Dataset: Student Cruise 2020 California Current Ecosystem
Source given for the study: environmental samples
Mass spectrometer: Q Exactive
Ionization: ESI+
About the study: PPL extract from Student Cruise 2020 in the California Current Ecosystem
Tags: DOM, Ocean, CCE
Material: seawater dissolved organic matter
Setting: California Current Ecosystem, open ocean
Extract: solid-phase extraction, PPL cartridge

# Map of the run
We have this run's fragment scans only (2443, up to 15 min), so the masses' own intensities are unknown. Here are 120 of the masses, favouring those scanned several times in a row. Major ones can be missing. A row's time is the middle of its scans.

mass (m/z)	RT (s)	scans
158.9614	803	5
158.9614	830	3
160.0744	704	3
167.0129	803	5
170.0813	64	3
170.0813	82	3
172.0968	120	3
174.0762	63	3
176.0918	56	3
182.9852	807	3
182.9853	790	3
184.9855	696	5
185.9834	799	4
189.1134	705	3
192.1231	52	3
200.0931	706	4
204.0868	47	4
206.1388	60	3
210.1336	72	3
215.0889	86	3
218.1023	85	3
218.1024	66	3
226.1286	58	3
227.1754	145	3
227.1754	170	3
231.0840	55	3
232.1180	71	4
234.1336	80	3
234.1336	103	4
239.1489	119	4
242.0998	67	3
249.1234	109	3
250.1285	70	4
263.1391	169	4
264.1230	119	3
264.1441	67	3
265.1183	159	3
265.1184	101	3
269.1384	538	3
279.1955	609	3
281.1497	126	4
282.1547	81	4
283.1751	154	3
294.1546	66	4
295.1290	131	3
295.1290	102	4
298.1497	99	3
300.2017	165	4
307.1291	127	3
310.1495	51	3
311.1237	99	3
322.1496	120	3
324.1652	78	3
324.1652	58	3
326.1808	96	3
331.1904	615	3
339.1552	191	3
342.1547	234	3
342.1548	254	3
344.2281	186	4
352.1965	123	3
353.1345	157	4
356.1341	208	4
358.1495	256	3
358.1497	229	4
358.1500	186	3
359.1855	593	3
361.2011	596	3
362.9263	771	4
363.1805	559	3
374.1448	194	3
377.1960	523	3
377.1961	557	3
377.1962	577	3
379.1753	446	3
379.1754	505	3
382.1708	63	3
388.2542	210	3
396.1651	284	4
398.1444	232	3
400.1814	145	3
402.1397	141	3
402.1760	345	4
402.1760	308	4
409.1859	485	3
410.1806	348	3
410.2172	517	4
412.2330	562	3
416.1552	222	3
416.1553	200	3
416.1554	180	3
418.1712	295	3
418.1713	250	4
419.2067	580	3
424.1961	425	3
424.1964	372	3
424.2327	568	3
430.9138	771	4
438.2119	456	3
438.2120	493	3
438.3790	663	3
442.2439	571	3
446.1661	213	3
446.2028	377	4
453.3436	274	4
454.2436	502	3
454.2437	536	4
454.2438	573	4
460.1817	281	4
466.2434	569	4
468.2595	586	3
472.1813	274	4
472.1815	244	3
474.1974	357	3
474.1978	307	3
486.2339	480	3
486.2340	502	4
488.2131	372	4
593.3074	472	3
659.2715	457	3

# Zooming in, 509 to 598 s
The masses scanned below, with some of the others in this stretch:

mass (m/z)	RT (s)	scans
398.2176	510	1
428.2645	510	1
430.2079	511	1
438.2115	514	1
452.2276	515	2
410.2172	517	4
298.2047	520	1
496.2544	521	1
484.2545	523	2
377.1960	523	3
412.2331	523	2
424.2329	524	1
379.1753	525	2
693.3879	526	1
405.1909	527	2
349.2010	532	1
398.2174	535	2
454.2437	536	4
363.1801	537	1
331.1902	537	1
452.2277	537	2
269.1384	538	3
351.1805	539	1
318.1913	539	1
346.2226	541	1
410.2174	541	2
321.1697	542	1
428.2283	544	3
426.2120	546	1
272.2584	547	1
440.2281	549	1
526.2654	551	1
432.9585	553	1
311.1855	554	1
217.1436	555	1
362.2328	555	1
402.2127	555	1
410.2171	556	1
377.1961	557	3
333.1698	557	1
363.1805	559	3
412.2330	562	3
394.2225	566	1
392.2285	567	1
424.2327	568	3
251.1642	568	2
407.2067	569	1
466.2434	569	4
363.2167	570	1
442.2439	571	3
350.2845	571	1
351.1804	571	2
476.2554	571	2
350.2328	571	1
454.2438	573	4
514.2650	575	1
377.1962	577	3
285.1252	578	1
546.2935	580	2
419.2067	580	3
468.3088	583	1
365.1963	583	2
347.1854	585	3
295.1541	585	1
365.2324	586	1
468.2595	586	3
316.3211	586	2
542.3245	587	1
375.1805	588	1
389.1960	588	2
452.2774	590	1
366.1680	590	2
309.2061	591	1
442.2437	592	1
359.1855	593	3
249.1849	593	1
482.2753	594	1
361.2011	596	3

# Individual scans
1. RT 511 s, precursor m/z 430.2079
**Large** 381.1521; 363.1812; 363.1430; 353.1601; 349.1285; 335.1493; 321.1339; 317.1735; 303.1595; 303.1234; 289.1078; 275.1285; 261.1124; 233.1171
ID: Ion formula probably C20H32NO9+. Another ion of the same compound would help confirm this. (p = 0.80).
Peak assignments:
  233.1171 C14H17O3+
  303.1234 C17H19O5+
  303.1595 C18H23O4+
  321.1339 C17H21O6+
  335.1493 C18H23O6+
  349.1285 C18H21O7+
  353.1601 C18H25O7+ (loss of C2H7NO2)

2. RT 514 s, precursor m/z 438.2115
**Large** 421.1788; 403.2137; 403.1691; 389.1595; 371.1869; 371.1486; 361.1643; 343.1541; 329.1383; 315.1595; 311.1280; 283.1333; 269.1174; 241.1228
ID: Likely formula C22H28O8 ([M+NH4]+, ion C22H32NO8+).

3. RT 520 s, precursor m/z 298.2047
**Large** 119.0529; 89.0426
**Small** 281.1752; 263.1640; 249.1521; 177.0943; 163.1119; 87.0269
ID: Ion formula probably C13H32NO4S+. (p = 0.69).
Peak assignments:
  87.0269 C4H7S+
  89.0426 C4H9S+
  119.0529 C5H11OS+
  249.1521 C12H25O3S+

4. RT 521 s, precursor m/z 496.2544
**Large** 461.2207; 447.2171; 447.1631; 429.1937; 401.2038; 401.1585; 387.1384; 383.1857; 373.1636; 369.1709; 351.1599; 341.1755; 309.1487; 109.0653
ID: Ion formula probably C25H38NO9+.

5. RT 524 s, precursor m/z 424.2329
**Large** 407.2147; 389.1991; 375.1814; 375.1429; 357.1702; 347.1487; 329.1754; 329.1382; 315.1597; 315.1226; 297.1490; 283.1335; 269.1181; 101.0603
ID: Likely formula C22H30O7 ([M+NH4]+, ion C22H34NO7+).

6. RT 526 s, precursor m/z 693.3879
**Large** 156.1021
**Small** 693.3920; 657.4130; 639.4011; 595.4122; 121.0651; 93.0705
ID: Precursor loses HCl to 657.4130. Low-mass fragments fit 156.1021 C8H14NO2+.

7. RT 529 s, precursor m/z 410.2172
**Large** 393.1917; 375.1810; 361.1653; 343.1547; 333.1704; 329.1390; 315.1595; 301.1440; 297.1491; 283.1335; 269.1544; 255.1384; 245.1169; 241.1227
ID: Likely formula C21H28O7 ([M+NH4]+, ion C21H32NO7+). (p = 0.97).
Peak assignments:
  269.1544 C18H21O2+
  283.1335 C18H19O3+
  297.1491 C19H21O3+
  301.1440 C18H21O4+
  315.1595 C19H23O4+
  329.1390 C19H21O5+
  333.1704 C19H25O5+ (loss of C2H7NO2)
  343.1547 C20H23O5+
  361.1653 C20H25O6+
  375.1810 C21H27O6+ (loss of H2O + NH3)
  393.1917 C21H29O7+ (loss of NH3)

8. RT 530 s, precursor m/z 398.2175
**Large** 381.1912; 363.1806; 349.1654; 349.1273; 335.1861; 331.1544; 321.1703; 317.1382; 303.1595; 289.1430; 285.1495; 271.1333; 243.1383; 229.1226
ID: Likely formula C20H28O7 ([M+NH4]+, ion C20H32NO7+). (p = 0.98).
Peak assignments:
  271.1333 C17H19O3+
  285.1495 C18H21O3+
  303.1595 C18H23O4+
  321.1703 C18H25O5+ (loss of C2H7NO2)
  331.1544 C19H23O5+
  335.1861 C19H27O5+ (loss of CH5NO2)
  349.1654 C19H25O6+
  363.1806 C20H27O6+ (loss of H2O + NH3)
  381.1912 C20H29O7+ (loss of NH3)

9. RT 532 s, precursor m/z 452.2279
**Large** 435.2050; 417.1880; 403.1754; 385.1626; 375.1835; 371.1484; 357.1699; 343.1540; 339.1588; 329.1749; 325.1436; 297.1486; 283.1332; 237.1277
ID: Ion formula C23H34NO8+; adduct and structure open. (p = 1.00). Likely class: Prenol lipids.
Peak assignments:
  237.1277 C17H17O+
  325.1436 C20H21O4+
  329.1749 C20H25O4+
  357.1699 C21H25O5+
  403.1754 C22H27O7+

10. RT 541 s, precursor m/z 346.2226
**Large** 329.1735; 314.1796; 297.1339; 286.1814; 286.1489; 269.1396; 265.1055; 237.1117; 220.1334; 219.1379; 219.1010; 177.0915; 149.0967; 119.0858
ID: Ion formula C17H32NO6+; adduct and structure open. A better scan would help confirm this.

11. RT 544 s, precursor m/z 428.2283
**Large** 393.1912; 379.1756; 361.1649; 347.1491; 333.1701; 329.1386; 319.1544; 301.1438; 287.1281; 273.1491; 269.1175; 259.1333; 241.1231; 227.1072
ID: Likely formula C21H30O8 ([M+NH4]+, ion C21H34NO8+). (p = 0.98).
Peak assignments:
  227.1072 C15H15O2+
  301.1438 C18H21O4+
  319.1544 C18H23O5+
  329.1386 C19H21O5+
  333.1701 C19H25O5+
  347.1491 C19H23O6+
  361.1649 C20H25O6+
  379.1756 C20H27O7+
  393.1912 C21H29O7+ (loss of H2O + NH3)

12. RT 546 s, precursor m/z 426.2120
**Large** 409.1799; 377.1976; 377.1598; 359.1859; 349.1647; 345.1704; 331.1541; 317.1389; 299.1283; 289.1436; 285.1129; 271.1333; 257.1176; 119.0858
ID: Likely formula C21H28O8 ([M+NH4]+, ion C21H32NO8+). (p = 0.97).
Peak assignments:
  119.0858 C9H11+
  289.1436 C17H21O4+
  299.1283 C18H19O4+
  317.1389 C18H21O5+
  345.1704 C20H25O5+
  349.1647 C19H25O6+ (loss of C2H7NO2)
  377.1598 C20H25O7+

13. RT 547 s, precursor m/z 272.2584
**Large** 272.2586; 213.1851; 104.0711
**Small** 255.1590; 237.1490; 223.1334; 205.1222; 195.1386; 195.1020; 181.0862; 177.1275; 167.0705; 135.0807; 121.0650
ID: Ion formula C16H34NO2+; adduct and structure open. A better scan would help confirm this. (p = 0.98).
Peak assignments:
  104.0711 C4H10NO2+
  213.1851 C13H25O2+ (loss of C3H9N)
  272.2586 precursor

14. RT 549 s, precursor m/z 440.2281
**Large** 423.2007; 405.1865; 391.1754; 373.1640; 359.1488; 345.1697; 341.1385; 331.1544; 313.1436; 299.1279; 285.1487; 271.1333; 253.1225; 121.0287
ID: Ion formula C22H34NO8+; adduct and structure open. (p = 1.00).
Peak assignments:
  121.0287 C7H5O2+
  313.1436 C19H21O4+
  331.1544 C19H23O5+
  341.1385 C20H21O5+
  391.1754 C21H27O7+

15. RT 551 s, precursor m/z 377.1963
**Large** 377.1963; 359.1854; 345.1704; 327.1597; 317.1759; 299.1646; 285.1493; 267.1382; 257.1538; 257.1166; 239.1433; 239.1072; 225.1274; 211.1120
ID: Ion formula C21H29O6+; adduct and structure open. (p = 1.00).
Peak assignments:
  211.1120 C15H15O+
  225.1274 C16H17O+
  239.1433 C17H19O+
  257.1538 C17H21O2+
  267.1382 C18H19O2+
  285.1493 C18H21O3+ (loss of C3H8O3)
  299.1646 C19H23O3+ (loss of C2H6O3)
  317.1759 C19H25O4+ (loss of C2H4O2)
  327.1597 C20H23O4+
  345.1704 C20H25O5+ (loss of CH4O)
  377.1963 precursor

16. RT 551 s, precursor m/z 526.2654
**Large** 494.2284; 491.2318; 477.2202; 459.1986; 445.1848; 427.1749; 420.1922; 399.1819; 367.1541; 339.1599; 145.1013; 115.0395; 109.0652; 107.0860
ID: Low-mass fragments fit 145.1013 C11H13+, 115.0395 C5H7O3+, 109.0652 C7H9O+, 107.0860 C8H11+.

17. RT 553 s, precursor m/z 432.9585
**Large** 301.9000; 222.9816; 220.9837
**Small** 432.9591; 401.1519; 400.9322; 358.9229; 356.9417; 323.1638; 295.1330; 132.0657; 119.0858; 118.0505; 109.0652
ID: Low-mass fragments fit 132.0657 C5H10NO3+, 118.0505 C4H8NO3+.

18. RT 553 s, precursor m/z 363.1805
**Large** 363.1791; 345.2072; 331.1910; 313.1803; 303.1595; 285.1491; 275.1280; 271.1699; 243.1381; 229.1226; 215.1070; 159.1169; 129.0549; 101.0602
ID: Ion formula C20H27O6+; adduct and structure open. (p = 1.00).
Peak assignments:
  101.0602 C5H9O2+
  129.0549 C6H9O3+
  159.1169 C12H15+
  215.1070 C14H15O2+
  229.1226 C15H17O2+
  243.1381 C16H19O2+
  271.1699 C18H23O2+ (loss of C2H4O4)
  275.1280 C16H19O4+ (loss of C4H8O2)
  285.1491 C18H21O3+ (loss of C2H6O3)
  303.1595 C18H23O4+ (loss of C2H4O2)
  363.1791 precursor

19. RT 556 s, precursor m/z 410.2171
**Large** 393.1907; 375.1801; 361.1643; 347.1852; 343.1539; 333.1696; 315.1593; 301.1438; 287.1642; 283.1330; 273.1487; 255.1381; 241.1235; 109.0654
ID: Likely formula C21H28O7 ([M+NH4]+, ion C21H32NO7+). (p = 0.99).
Peak assignments:
  109.0654 C7H9O+
  273.1487 C17H21O3+
  283.1330 C18H19O3+
  287.1642 C18H23O3+
  301.1438 C18H21O4+
  315.1593 C19H23O4+

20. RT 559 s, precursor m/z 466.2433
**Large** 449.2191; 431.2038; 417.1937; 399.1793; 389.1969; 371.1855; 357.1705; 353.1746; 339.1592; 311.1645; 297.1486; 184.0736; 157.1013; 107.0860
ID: Precursor loses NH3 to 449.2191. Low-mass fragments fit 157.1013 C12H13+, 107.0860 C8H11+.

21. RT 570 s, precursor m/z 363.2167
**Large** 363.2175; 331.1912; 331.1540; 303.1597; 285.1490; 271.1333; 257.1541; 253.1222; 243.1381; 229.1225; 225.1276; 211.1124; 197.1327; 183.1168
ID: Ion formula C21H31O5+; adduct and structure open. (p = 1.00).
Peak assignments:
  183.1168 C14H15+
  197.1327 C15H17+
  229.1225 C15H17O2+
  243.1381 C16H19O2+
  257.1541 C17H21O2+
  285.1490 C18H21O3+
  303.1597 C18H23O4+ (loss of C3H8O)
  331.1912 C20H27O4+ (loss of CH4O)
  363.2175 precursor

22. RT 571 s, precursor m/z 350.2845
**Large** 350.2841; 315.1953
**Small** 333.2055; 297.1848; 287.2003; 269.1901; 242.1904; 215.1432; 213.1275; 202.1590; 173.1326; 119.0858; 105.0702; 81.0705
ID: Low-mass fragments fit 173.1326 C13H17+, 119.0858 C9H11+, 105.0702 C8H9+, 81.0705 C6H9+.

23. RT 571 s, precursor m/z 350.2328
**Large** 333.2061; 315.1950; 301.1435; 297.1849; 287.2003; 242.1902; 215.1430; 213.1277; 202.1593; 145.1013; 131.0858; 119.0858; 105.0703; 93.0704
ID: Ion formula C20H32NO4+; adduct and structure open. (p = 1.00).
Peak assignments:
  93.0704 C7H9+
  105.0703 C8H9+
  119.0858 C9H11+
  131.0858 C10H11+
  145.1013 C11H13+
  202.1593 C14H20N+
  215.1430 C15H19O+
  242.1902 C17H24N+
  297.1849 C20H25O2+ (loss of 2 H2O + NH3)

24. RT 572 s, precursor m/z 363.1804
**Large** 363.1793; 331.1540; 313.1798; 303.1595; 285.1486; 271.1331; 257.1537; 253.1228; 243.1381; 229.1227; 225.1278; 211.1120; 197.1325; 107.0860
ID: Likely formula C20H26O6 ([M+H]+, ion C20H27O6+). (p = 0.85).
Peak assignments:
  107.0860 C8H11+
  197.1325 C15H17+
  211.1120 C15H15O+
  225.1278 C16H17O+
  229.1227 C15H17O2+
  243.1381 C16H19O2+
  253.1228 C17H17O2+
  257.1537 C17H21O2+
  271.1331 C17H19O3+ (loss of C3H8O3)
  285.1486 C18H21O3+ (loss of C2H6O3)
  303.1595 C18H23O4+ (loss of C2H4O2)
  363.1793 precursor

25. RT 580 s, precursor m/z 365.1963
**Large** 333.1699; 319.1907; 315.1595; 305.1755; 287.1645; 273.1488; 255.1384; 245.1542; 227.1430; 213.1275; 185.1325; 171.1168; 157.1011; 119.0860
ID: Likely formula C20H28O6 ([M+H]+, ion C20H29O6+). (p = 0.84).
Peak assignments:
  119.0860 C9H11+
  157.1011 C12H13+
  171.1168 C13H15+
  185.1325 C14H17+
  213.1275 C15H17O+
  227.1430 C16H19O+
  245.1542 C16H21O2+
  255.1384 C17H19O2+
  273.1488 C17H21O3+ (loss of C3H8O3)
  287.1645 C18H23O3+ (loss of C2H6O3)
  305.1755 C18H25O4+ (loss of C2H4O2)
  315.1595 C19H23O4+
  319.1907 C19H27O4+ (loss of CH2O2)
  333.1699 C19H25O5+ (loss of CH4O)

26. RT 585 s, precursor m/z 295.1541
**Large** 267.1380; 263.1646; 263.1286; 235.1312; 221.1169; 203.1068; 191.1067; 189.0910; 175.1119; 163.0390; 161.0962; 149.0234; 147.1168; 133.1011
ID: Ion formula C16H23O5+; adduct and structure open. (p = 0.98).
Peak assignments:
  133.1011 C10H13+
  147.1168 C11H15+
  149.0234 C8H5O3+
  161.0962 C11H13O+
  163.0390 C9H7O3+
  175.1119 C12H15O+
  189.0910 C12H13O2+
  191.1067 C12H15O2+
  203.1068 C13H15O2+ (loss of C3H8O3)
  263.1286 C15H19O4+ (loss of CH4O)

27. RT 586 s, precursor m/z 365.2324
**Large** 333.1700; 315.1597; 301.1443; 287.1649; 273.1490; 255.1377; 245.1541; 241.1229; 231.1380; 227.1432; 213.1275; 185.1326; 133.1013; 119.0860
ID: Likely formula C21H32O5 ([M+H]+, ion C21H33O5+). (p = 0.79).
Peak assignments:
  119.0860 C9H11+
  133.1013 C10H13+
  185.1326 C14H17+
  231.1380 C15H19O2+
  245.1541 C16H21O2+
  287.1649 C18H23O3+

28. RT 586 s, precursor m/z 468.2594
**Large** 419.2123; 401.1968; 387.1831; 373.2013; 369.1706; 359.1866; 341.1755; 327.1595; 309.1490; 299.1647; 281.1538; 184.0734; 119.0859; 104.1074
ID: Low-mass fragments fit 119.0859 C9H11+, 104.1074 C5H14NO+. Often a marker: 104.1074 (choline); isomers are possible.

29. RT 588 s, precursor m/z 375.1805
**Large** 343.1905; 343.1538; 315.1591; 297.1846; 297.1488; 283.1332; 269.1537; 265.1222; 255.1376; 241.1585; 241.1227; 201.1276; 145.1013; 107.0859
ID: Low-mass fragments fit 145.1013 C11H13+, 107.0859 C8H11+.

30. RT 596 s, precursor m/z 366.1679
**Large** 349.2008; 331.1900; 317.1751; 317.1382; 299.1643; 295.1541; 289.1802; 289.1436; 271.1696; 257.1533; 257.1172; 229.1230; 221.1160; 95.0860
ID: Likely metal adduct ion. (p = 0.56)

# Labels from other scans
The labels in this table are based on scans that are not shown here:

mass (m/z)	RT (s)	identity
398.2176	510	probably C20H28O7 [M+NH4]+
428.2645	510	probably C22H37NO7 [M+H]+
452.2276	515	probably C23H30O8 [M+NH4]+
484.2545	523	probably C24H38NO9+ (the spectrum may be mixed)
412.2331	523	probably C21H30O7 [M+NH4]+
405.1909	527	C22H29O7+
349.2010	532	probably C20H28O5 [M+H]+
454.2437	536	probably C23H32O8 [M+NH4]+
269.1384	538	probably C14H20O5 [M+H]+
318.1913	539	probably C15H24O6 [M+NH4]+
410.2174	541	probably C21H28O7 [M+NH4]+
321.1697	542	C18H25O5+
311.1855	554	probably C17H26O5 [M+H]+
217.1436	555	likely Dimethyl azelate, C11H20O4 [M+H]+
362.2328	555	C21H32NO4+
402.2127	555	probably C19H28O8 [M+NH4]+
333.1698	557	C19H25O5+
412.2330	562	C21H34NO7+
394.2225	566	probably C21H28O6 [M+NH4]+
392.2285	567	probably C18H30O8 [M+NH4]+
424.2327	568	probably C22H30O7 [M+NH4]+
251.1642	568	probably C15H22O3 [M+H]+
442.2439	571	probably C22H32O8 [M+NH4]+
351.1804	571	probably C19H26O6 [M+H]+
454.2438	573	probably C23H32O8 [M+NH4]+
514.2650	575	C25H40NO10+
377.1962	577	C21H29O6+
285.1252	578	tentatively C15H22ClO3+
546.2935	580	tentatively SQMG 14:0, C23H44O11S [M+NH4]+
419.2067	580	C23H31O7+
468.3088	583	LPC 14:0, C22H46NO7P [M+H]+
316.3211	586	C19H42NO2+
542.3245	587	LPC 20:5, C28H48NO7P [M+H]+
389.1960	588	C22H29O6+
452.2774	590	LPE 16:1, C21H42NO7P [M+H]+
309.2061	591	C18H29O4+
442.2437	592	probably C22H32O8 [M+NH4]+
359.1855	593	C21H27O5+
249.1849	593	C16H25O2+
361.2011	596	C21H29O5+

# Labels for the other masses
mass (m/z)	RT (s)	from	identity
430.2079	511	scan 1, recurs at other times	tentatively C20H32NO9+ (perhaps background, or a peak's tail)
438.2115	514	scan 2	probably C22H28O8 [M+NH4]+
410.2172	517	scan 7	probably C21H28O7 [M+NH4]+
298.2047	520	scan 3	tentatively C13H32NO4S+
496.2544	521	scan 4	tentatively C25H38NO9+
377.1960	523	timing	probably [M+H-H2O]+ of the molecule that gives 412.2331 (C21H30O7)
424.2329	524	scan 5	probably C22H30O7 [M+NH4]+
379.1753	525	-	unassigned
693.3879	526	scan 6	unassigned
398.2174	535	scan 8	probably C20H28O7 [M+NH4]+
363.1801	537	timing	probably [M+H-H2O]+ of the molecule that gives 398.2174 (C20H28O7)
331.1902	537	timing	probably [M+H-H2O]+ of the molecule that gives 349.2010 (C20H28O5)
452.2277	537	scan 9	C23H34NO8+
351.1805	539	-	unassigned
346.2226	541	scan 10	probably C17H32NO6+
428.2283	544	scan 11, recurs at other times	probably C21H30O8 [M+NH4]+ (perhaps background, or a peak's tail)
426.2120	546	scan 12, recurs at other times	probably C21H28O8 [M+NH4]+ (perhaps background, or a peak's tail)
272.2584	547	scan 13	probably C16H34NO2+
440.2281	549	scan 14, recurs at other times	C22H34NO8+ (perhaps background, or a peak's tail)
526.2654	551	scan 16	unassigned
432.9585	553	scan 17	unassigned
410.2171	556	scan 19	probably C21H28O7 [M+NH4]+
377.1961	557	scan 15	C21H29O6+
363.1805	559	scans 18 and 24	probably C20H26O6 [M+H]+
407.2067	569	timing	probably [M+H-H2O]+ of the molecule that gives 442.2439 (C22H32O8)
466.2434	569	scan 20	unassigned
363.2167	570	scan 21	C21H31O5+
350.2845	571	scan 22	unassigned
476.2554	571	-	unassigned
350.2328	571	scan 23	C20H32NO4+
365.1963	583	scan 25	probably C20H28O6 [M+H]+
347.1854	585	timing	probably [M+H-H2O]+ of the molecule that gives 365.1963 (C20H28O6)
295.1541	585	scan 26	C16H23O5+
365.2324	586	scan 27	probably C21H32O5 [M+H]+
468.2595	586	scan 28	unassigned
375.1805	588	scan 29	unassigned
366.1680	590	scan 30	probably a metal adduct ion
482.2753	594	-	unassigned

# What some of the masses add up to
- At 523 s, 2 masses probably come from one molecule, C21H30O7: 412.2331 [M+NH4]+ and 377.1960 [M+H-H2O]+.
- At 532 s, 2 masses probably come from one molecule, C20H28O5: 349.2010 [M+H]+ and 331.1902 [M+H-H2O]+.
- At 535 s, 2 masses probably come from one molecule, C20H28O7: 398.2174 [M+NH4]+ and 363.1801 [M+H-H2O]+.
- At 571 s, 2 masses probably come from one molecule, C22H32O8: 442.2439 [M+NH4]+ and 407.2067 [M+H-H2O]+.
- At 583 s, 2 masses probably come from one molecule, C20H28O6: 365.1963 [M+H]+ and 347.1854 [M+H-H2O]+.